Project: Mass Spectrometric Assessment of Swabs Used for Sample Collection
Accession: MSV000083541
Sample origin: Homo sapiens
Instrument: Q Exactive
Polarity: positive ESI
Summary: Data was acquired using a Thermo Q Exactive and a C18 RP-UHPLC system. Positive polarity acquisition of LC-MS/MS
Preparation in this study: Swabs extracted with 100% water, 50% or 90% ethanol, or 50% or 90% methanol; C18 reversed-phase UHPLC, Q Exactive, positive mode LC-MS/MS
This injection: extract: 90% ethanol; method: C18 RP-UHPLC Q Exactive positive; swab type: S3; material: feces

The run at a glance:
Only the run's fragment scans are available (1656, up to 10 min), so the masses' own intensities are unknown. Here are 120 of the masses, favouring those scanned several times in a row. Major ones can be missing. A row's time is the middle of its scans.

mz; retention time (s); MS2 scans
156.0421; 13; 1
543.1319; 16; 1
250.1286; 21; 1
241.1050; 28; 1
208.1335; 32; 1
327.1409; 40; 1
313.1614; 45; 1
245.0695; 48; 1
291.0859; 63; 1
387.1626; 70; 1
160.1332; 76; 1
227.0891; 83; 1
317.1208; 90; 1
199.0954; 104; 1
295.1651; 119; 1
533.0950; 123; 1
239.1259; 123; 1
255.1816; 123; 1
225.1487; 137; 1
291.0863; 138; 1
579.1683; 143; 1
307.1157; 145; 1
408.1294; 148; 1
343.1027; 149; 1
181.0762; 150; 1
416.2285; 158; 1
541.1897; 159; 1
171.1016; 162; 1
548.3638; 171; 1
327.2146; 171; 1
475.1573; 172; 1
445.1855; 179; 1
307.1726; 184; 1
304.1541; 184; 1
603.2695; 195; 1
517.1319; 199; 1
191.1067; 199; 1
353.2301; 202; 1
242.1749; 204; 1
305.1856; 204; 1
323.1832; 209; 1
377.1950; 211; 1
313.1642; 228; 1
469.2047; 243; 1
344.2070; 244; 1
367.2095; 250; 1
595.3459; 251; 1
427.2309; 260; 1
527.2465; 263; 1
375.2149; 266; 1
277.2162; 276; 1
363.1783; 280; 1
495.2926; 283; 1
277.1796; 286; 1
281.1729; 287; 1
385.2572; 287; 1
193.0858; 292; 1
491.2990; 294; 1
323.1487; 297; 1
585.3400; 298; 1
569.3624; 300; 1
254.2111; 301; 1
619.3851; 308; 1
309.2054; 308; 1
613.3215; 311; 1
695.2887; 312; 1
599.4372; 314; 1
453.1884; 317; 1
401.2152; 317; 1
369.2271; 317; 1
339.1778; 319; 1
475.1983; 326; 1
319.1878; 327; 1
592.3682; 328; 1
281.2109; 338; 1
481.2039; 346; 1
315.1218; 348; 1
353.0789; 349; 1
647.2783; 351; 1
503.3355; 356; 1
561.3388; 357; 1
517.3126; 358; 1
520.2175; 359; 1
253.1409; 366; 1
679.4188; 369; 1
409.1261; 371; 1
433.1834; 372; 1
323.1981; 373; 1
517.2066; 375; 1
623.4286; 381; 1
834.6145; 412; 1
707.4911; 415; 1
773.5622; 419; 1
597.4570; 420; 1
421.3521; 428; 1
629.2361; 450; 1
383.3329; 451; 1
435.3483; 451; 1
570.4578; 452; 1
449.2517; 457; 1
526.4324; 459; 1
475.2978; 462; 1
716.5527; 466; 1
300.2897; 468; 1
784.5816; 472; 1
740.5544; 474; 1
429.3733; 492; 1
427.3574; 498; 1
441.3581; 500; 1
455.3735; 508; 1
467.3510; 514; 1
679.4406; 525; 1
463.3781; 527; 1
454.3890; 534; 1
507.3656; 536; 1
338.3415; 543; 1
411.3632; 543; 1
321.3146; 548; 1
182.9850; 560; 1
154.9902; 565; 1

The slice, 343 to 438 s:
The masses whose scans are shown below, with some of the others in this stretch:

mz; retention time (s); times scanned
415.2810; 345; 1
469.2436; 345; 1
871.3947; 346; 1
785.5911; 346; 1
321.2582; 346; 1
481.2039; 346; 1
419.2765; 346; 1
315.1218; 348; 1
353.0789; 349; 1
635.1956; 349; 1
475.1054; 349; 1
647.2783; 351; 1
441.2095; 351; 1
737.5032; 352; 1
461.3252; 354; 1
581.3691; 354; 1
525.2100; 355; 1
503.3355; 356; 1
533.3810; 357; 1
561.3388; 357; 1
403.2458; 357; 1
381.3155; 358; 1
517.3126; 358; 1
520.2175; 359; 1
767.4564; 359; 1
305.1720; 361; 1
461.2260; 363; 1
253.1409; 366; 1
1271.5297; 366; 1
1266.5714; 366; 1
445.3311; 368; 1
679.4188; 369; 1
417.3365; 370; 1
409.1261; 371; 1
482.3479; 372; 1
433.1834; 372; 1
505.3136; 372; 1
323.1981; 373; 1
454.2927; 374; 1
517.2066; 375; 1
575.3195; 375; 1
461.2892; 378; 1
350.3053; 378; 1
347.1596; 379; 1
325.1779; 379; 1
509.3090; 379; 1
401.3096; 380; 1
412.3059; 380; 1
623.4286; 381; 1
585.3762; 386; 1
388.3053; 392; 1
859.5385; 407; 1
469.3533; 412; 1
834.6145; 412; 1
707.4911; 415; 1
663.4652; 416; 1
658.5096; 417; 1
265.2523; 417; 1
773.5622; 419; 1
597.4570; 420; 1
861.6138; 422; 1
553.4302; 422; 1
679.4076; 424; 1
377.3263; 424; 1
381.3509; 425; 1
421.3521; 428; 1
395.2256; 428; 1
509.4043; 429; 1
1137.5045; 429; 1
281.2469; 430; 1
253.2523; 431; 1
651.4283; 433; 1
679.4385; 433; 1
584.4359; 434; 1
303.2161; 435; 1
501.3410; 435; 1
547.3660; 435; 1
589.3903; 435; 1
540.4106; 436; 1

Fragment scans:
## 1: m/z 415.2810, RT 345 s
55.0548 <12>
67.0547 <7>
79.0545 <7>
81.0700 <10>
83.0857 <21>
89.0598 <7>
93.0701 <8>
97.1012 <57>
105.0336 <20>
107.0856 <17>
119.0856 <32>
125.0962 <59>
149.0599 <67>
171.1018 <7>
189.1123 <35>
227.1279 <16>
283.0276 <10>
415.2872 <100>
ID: Fragments with one fitting formula: 171.1018 C9H15O3+, 125.0962 C8H13O+, 119.0856 C9H11+, 107.0856 C8H11+, 97.1012 C7H13+, 93.0701 C7H9+, 89.0598 C4H9O2+, 83.0857 C6H11+, 81.0700 C6H9+, 79.0545 C6H7+, 67.0547 C5H7+, 55.0548 C4H7+. Ranked ion formulas (unconfirmed): C24H40NaO4+, score 0.31; C21H39N2O6+, score 0.22.

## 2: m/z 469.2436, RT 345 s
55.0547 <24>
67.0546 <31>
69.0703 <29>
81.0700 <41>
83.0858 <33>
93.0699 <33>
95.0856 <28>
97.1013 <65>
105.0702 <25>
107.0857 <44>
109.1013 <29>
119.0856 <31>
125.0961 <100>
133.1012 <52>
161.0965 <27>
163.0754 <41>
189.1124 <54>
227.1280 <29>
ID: Best ion formula, uncertain: C24H37O9+.
Annotated peaks: 227.1280 = C12H19O4+; 189.1124 = C9H17O4+; 163.0754 = C10H11O2+; 161.0965 = C11H13O+; 133.1012 = C10H13+; 125.0961 = C8H13O+; 119.0856 = C9H11+; 109.1013 = C8H13+; 107.0857 = C8H11+; 105.0702 = C8H9+; 97.1013 = C7H13+; 95.0856 = C7H11+; 93.0699 = C7H9+; 83.0858 = C6H11+; 81.0700 = C6H9+; 69.0703 = C5H9+; 67.0546 = C5H7+; 55.0547 = C4H7+

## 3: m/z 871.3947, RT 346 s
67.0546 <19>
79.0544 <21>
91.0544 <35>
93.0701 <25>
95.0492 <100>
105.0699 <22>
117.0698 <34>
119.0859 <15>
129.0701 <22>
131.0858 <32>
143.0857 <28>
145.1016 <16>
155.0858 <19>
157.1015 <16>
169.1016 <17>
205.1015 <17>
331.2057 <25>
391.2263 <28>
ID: Fragments with one fitting formula: 169.1016 C13H13+, 157.1015 C12H13+, 155.0858 C12H11+, 145.1016 C11H13+, 143.0857 C11H11+, 131.0858 C10H11+, 129.0701 C10H9+, 119.0859 C9H11+, 117.0698 C9H9+, 105.0699 C8H9+, 95.0492 C6H7O+, 93.0701 C7H9+, 91.0544 C7H7+, 79.0544 C6H7+, 67.0546 C5H7+.

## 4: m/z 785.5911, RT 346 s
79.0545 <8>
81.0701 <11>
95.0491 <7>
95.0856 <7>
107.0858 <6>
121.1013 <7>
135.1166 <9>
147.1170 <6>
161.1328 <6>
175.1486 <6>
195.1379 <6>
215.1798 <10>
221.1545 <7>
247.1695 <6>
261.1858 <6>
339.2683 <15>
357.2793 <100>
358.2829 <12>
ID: Composition C48H81O8+; not identified further.
Annotated peaks: 357.2793 = C24H37O2+; 339.2683 = C24H35O+; 261.1858 = C17H25O2+; 247.1695 = C16H23O2+; 221.1545 = C14H21O2+; 215.1798 = C16H23+; 195.1379 = C12H19O2+; 175.1486 = C13H19+; 161.1328 = C12H17+; 147.1170 = C11H15+; 135.1166 = C10H15+; 107.0858 = C8H11+; 95.0856 = C7H11+; 95.0491 = C6H7O+; 81.0701 = C6H9+; 79.0545 = C6H7+

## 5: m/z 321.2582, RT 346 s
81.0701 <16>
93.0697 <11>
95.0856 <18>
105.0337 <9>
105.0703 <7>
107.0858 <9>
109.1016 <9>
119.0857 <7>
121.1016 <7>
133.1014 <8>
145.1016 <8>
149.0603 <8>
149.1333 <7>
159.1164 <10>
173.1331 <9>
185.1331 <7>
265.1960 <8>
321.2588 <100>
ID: Best ion formula, uncertain: C24H33+.
Annotated peaks: 321.2588 = precursor; 265.1960 = C20H25+; 185.1331 = C14H17+; 173.1331 = C13H17+; 159.1164 = C12H15+; 149.1333 = C11H17+; 145.1016 = C11H13+; 133.1014 = C10H13+; 119.0857 = C9H11+; 109.1016 = C8H13+; 107.0858 = C8H11+; 105.0703 = C8H9+; 95.0856 = C7H11+; 93.0697 = C7H9+; 81.0701 = C6H9+

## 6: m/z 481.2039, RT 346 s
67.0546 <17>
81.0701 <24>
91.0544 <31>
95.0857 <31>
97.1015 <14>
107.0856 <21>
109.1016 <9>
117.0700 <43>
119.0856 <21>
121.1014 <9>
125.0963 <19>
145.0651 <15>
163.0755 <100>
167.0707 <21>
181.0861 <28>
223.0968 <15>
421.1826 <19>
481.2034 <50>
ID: Mass differences fit C2H4O2 to 421.1826. Fragments with one fitting formula: 125.0963 C8H13O+, 119.0856 C9H11+, 117.0700 C9H9+, 109.1016 C8H13+, 107.0856 C8H11+, 97.1015 C7H13+, 95.0857 C7H11+, 91.0544 C7H7+, 81.0701 C6H9+, 67.0546 C5H7+. Ranked ion formulas (unconfirmed): C19H33N2O12+, score 0.37; C28H33O5S+, score 0.21.

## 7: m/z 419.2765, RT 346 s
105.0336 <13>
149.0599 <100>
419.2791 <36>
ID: Ranked ion formulas (unconfirmed): C23H40NaO5+, score 0.18; C20H39N2O7+, score 0.14.

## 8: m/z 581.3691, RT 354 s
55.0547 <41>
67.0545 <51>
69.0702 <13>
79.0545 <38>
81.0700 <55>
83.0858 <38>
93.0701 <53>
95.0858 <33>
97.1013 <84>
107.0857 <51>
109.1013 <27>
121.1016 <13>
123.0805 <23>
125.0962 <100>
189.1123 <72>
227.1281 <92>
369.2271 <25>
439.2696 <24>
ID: Composition C32H53O9+; not identified further.
Annotated peaks: 439.2696 = C24H39O7+; 369.2271 = C20H33O6+; 227.1281 = C12H19O4+; 189.1123 = C9H17O4+; 125.0962 = C8H13O+; 123.0805 = C8H11O+; 109.1013 = C8H13+; 107.0857 = C8H11+; 97.1013 = C7H13+; 95.0858 = C7H11+; 93.0701 = C7H9+; 83.0858 = C6H11+; 81.0700 = C6H9+; 79.0545 = C6H7+; 69.0702 = C5H9+; 67.0545 = C5H7+; 55.0547 = C4H7+

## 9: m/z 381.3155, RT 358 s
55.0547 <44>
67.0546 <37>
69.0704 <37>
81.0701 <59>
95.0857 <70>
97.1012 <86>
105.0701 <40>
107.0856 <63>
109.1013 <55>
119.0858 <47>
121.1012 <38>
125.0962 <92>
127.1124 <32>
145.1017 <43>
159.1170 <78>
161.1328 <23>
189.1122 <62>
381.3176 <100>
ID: Best ion formula, uncertain: C27H41O+.
Annotated peaks: 381.3176 = precursor; 161.1328 = C12H17+; 159.1170 = C12H15+; 145.1017 = C11H13+; 127.1124 = C8H15O+; 125.0962 = C8H13O+; 119.0858 = C9H11+; 109.1013 = C8H13+; 107.0856 = C8H11+; 105.0701 = C8H9+; 97.1012 = C7H13+; 95.0857 = C7H11+; 81.0701 = C6H9+; 69.0704 = C5H9+; 67.0546 = C5H7+; 55.0547 = C4H7+

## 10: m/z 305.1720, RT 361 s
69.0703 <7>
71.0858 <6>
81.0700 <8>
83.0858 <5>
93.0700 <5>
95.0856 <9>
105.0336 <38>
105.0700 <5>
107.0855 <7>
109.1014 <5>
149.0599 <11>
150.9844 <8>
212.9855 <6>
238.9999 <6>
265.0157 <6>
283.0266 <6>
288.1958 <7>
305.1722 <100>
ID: Best ion formula, uncertain: C16H26NaO4+.
Annotated peaks: 305.1722 = precursor; 149.0599 = C9H9O2+; 109.1014 = C8H13+; 107.0855 = C8H11+; 105.0700 = C8H9+; 105.0336 = C7H5O+; 95.0856 = C7H11+; 93.0700 = C7H9+; 83.0858 = C6H11+; 81.0700 = C6H9+; 71.0858 = C5H11+; 69.0703 = C5H9+

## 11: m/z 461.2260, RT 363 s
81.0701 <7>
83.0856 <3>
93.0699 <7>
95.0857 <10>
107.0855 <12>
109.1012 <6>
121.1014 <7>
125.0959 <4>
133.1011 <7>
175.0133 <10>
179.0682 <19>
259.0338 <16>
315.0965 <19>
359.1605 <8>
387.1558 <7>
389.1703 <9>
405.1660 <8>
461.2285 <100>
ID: Best ion formula, uncertain: C20H39NaO8P+. This ion alone may not settle the call.
Annotated peaks: 461.2285 = precursor; 405.1660 = C16H31NaO8P+; 389.1703 = C16H31NaO7P+; 387.1558 = C16H29NaO7P+; 315.0965 = C12H21NaO6P+; 259.0338 = C8H13NaO6P+; 179.0682 = C8H12NaO3+; 175.0133 = C4H9NaO4P+; 133.1011 = C10H13+; 125.0959 = C8H13O+; 109.1012 = C8H13+; 107.0855 = C8H11+; 95.0857 = C7H11+; 93.0699 = C7H9+; 83.0856 = C6H11+; 81.0701 = C6H9+

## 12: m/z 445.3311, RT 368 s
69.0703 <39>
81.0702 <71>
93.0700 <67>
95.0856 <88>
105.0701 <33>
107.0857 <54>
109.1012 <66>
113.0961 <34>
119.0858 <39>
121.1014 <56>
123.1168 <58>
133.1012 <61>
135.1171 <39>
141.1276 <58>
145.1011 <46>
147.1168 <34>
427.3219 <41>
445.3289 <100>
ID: Level 3: related to the [M+H-H2O]+ ion of cholestan-6-oxo-3,5-diol (LMST01010126), CC(C)CCCC(C)C1CCC2C3CC(=O)C4(O)CC(O)CCC4(C)C3CCC12C, with +CO2 (+43.9898 Da). That gives C28H45O4+. Probably a carboxyl group added; the site is not known. The scaffold is a hypothesis.
Annotated peaks: 445.3289 = precursor; 427.3219 = C28H43O3+; 147.1168 = C11H15+; 145.1011 = C11H13+; 135.1171 = C10H15+; 133.1012 = C10H13+; 123.1168 = C9H15+; 119.0858 = C9H11+; 109.1012 = C8H13+; 107.0857 = C8H11+; 105.0701 = C8H9+; 95.0856 = C7H11+; 93.0700 = C7H9+; 81.0702 = C6H9+; 69.0703 = C5H9+

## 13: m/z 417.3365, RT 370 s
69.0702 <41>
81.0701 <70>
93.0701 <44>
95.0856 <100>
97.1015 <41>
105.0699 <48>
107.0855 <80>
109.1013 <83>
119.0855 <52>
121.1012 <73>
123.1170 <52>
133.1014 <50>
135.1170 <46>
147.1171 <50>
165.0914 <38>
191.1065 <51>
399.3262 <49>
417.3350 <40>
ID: Level 3: related to the [M+H-H2O]+ ion of 22R-hydroxycholesterol (LMST01010086), CC(C)CCC(O)C(C)C1CCC2C3CC=C4CC(O)CCC4(C)C3CCC12C, with +O2 (+31.9898 Da). That gives C27H45O3+. The formula is firmer than the structure.
Annotated peaks: 417.3350 = precursor; 399.3262 = C27H43O2+; 191.1065 = C12H15O2+; 165.0914 = C10H13O2+; 147.1171 = C11H15+; 135.1170 = C10H15+; 133.1014 = C10H13+; 123.1170 = C9H15+; 119.0855 = C9H11+; 109.1013 = C8H13+; 107.0855 = C8H11+; 105.0699 = C8H9+; 97.1015 = C7H13+; 95.0856 = C7H11+; 93.0701 = C7H9+; 81.0701 = C6H9+; 69.0702 = C5H9+

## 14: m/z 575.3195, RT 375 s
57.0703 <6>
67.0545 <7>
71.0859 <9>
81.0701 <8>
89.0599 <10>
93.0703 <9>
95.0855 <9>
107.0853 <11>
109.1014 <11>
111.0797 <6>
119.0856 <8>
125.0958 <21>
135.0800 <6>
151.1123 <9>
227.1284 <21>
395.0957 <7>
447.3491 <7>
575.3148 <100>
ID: Fragments with one fitting formula: 151.1123 C10H15O+, 119.0856 C9H11+, 109.1014 C8H13+, 107.0853 C8H11+, 95.0855 C7H11+, 93.0703 C7H9+, 89.0599 C4H9O2+, 81.0701 C6H9+, 71.0859 C5H11+, 67.0545 C5H7+, 57.0703 C4H9+.

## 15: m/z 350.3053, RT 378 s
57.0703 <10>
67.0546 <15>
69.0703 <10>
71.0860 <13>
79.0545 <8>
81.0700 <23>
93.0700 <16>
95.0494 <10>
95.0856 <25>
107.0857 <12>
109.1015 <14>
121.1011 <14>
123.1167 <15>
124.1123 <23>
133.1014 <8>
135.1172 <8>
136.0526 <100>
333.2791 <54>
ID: Composition C22H40NO2+; not identified further.
Annotated peaks: 333.2791 = C22H37O2+; 136.0526 = C8H8O2+•; 135.1172 = C10H15+; 133.1014 = C10H13+; 123.1167 = C9H15+; 109.1015 = C8H13+; 107.0857 = C8H11+; 95.0856 = C7H11+; 95.0494 = C6H7O+; 93.0700 = C7H9+; 81.0700 = C6H9+; 79.0545 = C6H7+; 71.0860 = C5H11+; 69.0703 = C5H9+; 67.0546 = C5H7+; 57.0703 = C4H9+

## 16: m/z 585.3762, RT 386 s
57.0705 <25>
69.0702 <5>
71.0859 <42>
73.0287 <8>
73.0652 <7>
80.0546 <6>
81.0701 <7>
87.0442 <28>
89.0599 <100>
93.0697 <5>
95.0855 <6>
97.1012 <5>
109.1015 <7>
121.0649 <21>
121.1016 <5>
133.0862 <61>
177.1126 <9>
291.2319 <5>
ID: Ranked ion formulas (unconfirmed): C28H58O10P+, score 0.55; C35H53O7+, score 0.10. If right, neutral C28H57O10P, [M+H]+. Under C28H58O10P+: assigned product ions: 291.2319 C19H31O2+, 177.1126 C8H17O4+, 133.0862 C6H13O3+, 121.0649 C8H9O+, 109.1015 C8H13+, 97.1012 C7H13+, 95.0855 C7H11+, 93.0697 C7H9+, 89.0599 C4H9O2+, 87.0442 C4H7O2+, 81.0701 C6H9+, 73.0652 C4H9O+, 73.0287 C3H5O2+, 71.0859 C5H11+, 69.0702 C5H9+, 57.0705 C4H9+.

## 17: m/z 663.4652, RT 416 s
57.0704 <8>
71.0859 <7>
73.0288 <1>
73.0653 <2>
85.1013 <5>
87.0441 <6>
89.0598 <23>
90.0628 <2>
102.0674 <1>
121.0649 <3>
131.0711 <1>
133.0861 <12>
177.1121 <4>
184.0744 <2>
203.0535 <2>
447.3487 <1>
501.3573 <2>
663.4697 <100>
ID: C33H68NaO11+; most likely C33H68O11 as [M+Na]+. No structure assigned. Likely class: Organooxygen compounds. This ion alone may not settle the call.
Annotated peaks: 663.4697 = precursor; 203.0535 = C6H12NaO6+; 177.1121 = C8H17O4+; 133.0861 = C6H13O3+; 131.0711 = C6H11O3+; 121.0649 = C8H9O+; 89.0598 = C4H9O2+; 87.0441 = C4H7O2+; 85.1013 = C6H13+; 73.0653 = C4H9O+; 73.0288 = C3H5O2+; 71.0859 = C5H11+; 57.0704 = C4H9+

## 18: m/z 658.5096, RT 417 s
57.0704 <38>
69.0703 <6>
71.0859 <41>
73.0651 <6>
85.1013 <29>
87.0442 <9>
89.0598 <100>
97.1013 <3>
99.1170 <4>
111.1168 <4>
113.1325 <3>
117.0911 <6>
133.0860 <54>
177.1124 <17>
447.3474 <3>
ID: Comes out with scan 17, and the two masses fit one molecule, C33H68O11, as [M+Na]+ there and [M+NH4]+ here. Tentatively C13-Alcohol-10-ethoxylate, CCCCCCCCCCCCCOCCOCCOCCOCCOCCOCCOCCOCCOCCOCCO or a related isomer (C33H68O11, [M+NH4]+). Likely class: Organooxygen compounds.
Ranked candidates for C33H68O11 [M+NH4]+: 38% C13-Alcohol-10-ethoxylate, CCCCCCCCCCCCCOCCOCCOCCOCCOCCOCCOCCOCCOCCOCCO; 4% CC(C)CCCCCCCCCCOCCOCCOCCOCCOCCOCCOCCOCCOCCOCCO; 58% something else
Annotated peaks: 177.1124 = C8H17O4+; 133.0860 = C6H13O3+; 117.0911 = C6H13O2+; 111.1168 = C8H15+; 89.0598 = C4H9O2+; 87.0442 = C4H7O2+; 85.1013 = C6H13+; 73.0651 = C4H9O+; 71.0859 = C5H11+; 69.0703 = C5H9+; 57.0704 = C4H9+

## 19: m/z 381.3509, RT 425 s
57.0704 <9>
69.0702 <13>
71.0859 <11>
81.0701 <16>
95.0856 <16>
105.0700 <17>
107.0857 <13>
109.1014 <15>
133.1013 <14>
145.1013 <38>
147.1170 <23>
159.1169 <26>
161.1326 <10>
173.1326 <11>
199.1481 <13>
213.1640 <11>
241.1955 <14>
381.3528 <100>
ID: Composition C28H45+; not identified further. Likely class: Steroids and steroid derivatives.
Annotated peaks: 381.3528 = precursor; 241.1955 = C18H25+; 213.1640 = C16H21+; 199.1481 = C15H19+; 173.1326 = C13H17+; 161.1326 = C12H17+; 159.1169 = C12H15+; 147.1170 = C11H15+; 145.1013 = C11H13+; 133.1013 = C10H13+; 109.1014 = C8H13+; 107.0857 = C8H11+; 105.0700 = C8H9+; 95.0856 = C7H11+; 81.0701 = C6H9+; 71.0859 = C5H11+; 69.0702 = C5H9+; 57.0704 = C4H9+

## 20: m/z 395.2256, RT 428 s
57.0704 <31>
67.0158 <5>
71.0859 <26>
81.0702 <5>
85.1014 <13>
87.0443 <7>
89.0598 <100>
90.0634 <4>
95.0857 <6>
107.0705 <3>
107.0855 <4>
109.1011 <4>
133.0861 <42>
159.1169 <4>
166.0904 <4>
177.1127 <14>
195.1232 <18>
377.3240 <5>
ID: Fragments with one fitting formula: 133.0861 C6H13O3+, 95.0857 C7H11+, 89.0598 C4H9O2+, 87.0443 C4H7O2+, 85.1014 C6H13+, 71.0859 C5H11+, 57.0704 C4H9+. Ranked ion formulas (unconfirmed): C18H35O9+, score 0.27.

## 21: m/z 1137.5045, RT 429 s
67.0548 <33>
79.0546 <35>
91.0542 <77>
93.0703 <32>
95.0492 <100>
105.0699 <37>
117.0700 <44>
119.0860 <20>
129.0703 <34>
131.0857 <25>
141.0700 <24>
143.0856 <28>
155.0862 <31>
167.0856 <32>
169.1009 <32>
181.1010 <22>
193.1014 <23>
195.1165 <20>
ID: Fragments with one fitting formula: 169.1009 C13H13+, 155.0862 C12H11+, 143.0856 C11H11+, 141.0700 C11H9+, 131.0857 C10H11+, 129.0703 C10H9+, 119.0860 C9H11+, 117.0700 C9H9+, 105.0699 C8H9+, 95.0492 C6H7O+, 93.0703 C7H9+, 91.0542 C7H7+, 79.0546 C6H7+, 67.0548 C5H7+.

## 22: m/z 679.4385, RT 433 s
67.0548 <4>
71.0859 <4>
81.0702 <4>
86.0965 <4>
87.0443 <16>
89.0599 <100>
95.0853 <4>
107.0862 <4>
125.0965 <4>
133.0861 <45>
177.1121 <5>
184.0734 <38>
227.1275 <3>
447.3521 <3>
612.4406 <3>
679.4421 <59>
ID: Fragments with one fitting formula: 133.0861 C6H13O3+, 89.0599 C4H9O2+, 87.0443 C4H7O2+. Ranked ion formulas (unconfirmed): C38H63O10+, score 0.10.

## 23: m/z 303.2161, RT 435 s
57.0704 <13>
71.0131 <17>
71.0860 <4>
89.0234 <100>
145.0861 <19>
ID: [M+H]+ of C16H30O5; best candidate, uncertain: dibutyl 2-butoxybutanedioate, CCCCOC(=O)CC(OCCCC)C(=O)OCCCC.
Ranked candidates for C16H30O5 [M+H]+: 60% dibutyl 2-butoxybutanedioate, CCCCOC(=O)CC(OCCCC)C(=O)OCCCC; 9% bis(2-methylpropyl) 2-(2-methylpropoxy)butanedioate, CC(C)COC(=O)CC(OCC(C)C)C(=O)OCC(C)C; 31% something else
Annotated peaks: 145.0861 = C7H13O3+; 89.0234 = C3H5O3+; 71.0131 = C3H3O2+; 57.0704 = C4H9+

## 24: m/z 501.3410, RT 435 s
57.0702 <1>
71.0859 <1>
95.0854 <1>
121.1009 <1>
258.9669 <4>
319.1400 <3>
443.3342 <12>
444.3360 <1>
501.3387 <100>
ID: [M+Na]+ of C25H50O8; probably CCCCCCCCCCCCCOCCOCCOCCOCCOCCOCC(=O)O or a near isomer. Likely class: Carboxylic acids and derivatives.
Annotated peaks: 501.3387 = precursor; 443.3342 = C23H48NaO6+; 95.0854 = C7H11+; 71.0859 = C5H11+; 57.0702 = C4H9+

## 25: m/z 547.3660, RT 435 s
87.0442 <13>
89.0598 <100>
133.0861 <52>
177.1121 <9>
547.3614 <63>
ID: Fragments with one fitting formula: 133.0861 C6H13O3+, 89.0598 C4H9O2+, 87.0442 C4H7O2+. Ranked ion formulas (unconfirmed): C29H55O7S+, score 0.82. If right, neutral C29H54O7S, [M+H]+.

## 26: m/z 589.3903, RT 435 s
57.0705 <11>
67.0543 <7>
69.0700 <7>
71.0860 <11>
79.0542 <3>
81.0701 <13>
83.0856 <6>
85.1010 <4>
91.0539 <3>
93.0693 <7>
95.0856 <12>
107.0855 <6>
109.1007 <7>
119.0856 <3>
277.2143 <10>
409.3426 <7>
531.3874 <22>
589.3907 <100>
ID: C29H58NaO10+; most likely C29H58O10 as [M+Na]+. No structure assigned.
Ranked candidates for C29H58O10 [M+Na]+: 44% CCCCCCCCCCCCCOCCOCCOCCOCCOCCOCCOCCOCC(=O)O; 56% something else
Annotated peaks: 589.3907 = precursor; 277.2143 = C16H30NaO2+; 119.0856 = C9H11+; 109.1007 = C8H13+; 107.0855 = C8H11+; 95.0856 = C7H11+; 93.0693 = C7H9+; 91.0539 = C7H7+; 85.1010 = C6H13+; 83.0856 = C6H11+; 81.0701 = C6H9+; 79.0542 = C6H7+; 71.0860 = C5H11+; 69.0700 = C5H9+; 67.0543 = C5H7+; 57.0705 = C4H9+

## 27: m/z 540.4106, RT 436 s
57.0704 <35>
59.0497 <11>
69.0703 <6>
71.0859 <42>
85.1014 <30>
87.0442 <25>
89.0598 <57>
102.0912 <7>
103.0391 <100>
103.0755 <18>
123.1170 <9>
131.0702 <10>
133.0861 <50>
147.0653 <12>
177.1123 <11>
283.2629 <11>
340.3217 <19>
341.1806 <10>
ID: Tentatively CCCCCCCCCCCCCOCCOCCOCCOCCOCCOCCOCC(=O)O or a related isomer (C27H54O9, [M+NH4]+). Likely class: Carboxylic acids and derivatives.
Annotated peaks: 341.1806 = C14H29O9+; 283.2629 = C18H35O2+; 177.1123 = C8H17O4+; 147.0653 = C6H11O4+; 133.0861 = C6H13O3+; 131.0702 = C6H11O3+; 123.1170 = C9H15+; 103.0755 = C5H11O2+; 103.0391 = C4H7O3+; 89.0598 = C4H9O2+; 87.0442 = C4H7O2+; 85.1014 = C6H13+; 71.0859 = C5H11+; 69.0703 = C5H9+; 59.0497 = C3H7O+; 57.0704 = C4H9+

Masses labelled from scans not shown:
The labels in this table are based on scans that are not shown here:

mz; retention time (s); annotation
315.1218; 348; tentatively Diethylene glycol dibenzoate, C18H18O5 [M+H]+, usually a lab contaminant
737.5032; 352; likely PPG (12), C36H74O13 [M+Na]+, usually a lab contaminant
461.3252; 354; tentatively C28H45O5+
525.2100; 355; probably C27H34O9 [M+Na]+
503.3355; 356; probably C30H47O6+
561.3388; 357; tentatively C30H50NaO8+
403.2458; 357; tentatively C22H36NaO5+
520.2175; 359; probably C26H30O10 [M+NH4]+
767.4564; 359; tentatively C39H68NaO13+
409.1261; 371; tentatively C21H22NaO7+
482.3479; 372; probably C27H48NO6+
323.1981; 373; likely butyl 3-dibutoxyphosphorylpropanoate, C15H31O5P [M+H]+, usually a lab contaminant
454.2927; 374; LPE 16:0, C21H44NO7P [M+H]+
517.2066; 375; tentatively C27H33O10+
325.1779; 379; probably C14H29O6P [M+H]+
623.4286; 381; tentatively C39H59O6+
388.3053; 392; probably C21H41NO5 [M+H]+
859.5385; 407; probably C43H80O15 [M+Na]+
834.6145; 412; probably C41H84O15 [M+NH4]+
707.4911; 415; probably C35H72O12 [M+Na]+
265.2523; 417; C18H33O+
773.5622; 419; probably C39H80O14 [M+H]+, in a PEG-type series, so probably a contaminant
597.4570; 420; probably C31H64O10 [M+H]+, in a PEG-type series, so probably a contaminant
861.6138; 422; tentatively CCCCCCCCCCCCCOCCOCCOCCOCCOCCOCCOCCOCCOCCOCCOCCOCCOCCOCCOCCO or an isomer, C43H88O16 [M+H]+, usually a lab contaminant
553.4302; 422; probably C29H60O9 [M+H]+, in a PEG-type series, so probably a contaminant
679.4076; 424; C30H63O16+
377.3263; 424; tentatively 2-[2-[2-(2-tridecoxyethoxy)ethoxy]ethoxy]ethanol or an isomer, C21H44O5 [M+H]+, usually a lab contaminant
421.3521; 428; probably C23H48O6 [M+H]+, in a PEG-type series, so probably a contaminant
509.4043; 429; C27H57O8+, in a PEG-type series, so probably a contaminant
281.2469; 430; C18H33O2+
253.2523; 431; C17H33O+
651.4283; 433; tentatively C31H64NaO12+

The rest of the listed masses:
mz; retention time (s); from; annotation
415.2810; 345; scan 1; unknown
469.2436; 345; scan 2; tentatively C24H37O9+
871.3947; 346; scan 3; unknown
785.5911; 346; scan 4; C48H81O8+
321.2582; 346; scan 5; tentatively C24H33+
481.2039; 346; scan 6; unknown
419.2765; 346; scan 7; unknown
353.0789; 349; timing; probably [M+K]+ of the molecule that gives 315.1218 (tentatively Diethylene glycol dibenzoate), usually a lab contaminant
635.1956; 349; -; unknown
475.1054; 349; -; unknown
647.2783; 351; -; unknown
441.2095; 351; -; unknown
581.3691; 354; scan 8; C32H53O9+
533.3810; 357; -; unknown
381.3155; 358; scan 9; tentatively C27H41O+
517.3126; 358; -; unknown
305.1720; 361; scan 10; tentatively C16H26NaO4+
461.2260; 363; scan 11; tentatively C20H39NaO8P+
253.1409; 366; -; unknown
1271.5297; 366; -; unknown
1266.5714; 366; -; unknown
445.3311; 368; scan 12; C28H45O4+
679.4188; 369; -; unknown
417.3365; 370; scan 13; C27H45O3+
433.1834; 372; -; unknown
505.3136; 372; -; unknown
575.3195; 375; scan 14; unknown
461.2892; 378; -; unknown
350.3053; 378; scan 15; C22H40NO2+
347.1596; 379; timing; probably [M+Na]+ of the molecule that gives 325.1779 (C14H29O6P)
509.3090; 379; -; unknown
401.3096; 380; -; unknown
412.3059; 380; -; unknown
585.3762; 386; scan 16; unknown
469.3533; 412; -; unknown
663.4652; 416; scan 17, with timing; probably [M+Na]+ of the molecule that gives 658.5096 (tentatively C13-Alcohol-10-ethoxylate or an isomer), usually a lab contaminant
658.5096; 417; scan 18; tentatively C13-Alcohol-10-ethoxylate or an isomer, C33H68O11 [M+NH4]+, usually a lab contaminant
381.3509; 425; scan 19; C28H45+
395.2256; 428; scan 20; unknown
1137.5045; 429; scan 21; unknown
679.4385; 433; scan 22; unknown
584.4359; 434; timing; probably [M+NH4]+ of the molecule that gives 589.3903 (C29H58O10)
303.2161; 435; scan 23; tentatively dibutyl 2-butoxybutanedioate, C16H30O5 [M+H]+, usually a lab contaminant
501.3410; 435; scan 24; likely CCCCCCCCCCCCCOCCOCCOCCOCCOCCOCC(=O)O or an isomer, C25H50O8 [M+Na]+, usually a lab contaminant
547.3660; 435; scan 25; unknown
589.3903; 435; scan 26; probably C29H58O10 [M+Na]+
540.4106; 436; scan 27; tentatively CCCCCCCCCCCCCOCCOCCOCCOCCOCCOCCOCC(=O)O or an isomer, C27H54O9 [M+NH4]+, usually a lab contaminant

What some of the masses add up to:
- At 348 s, 2 masses probably come from one molecule, tentatively Diethylene glycol dibenzoate (C18H18O5), usually a lab contaminant: 315.1218 [M+H]+ and 353.0789 [M+K]+.
- At 379 s, 2 masses probably come from one molecule, C14H29O6P: 325.1779 [M+H]+ and 347.1596 [M+Na]+.
- At 417 s, 2 masses probably come from one molecule, tentatively C13-Alcohol-10-ethoxylate or an isomer (C33H68O11), usually a lab contaminant: 658.5096 [M+NH4]+ and 663.4652 [M+Na]+.
- At 435 s, 2 masses probably come from one molecule, C29H58O10: 589.3903 [M+Na]+ and 584.4359 [M+NH4]+.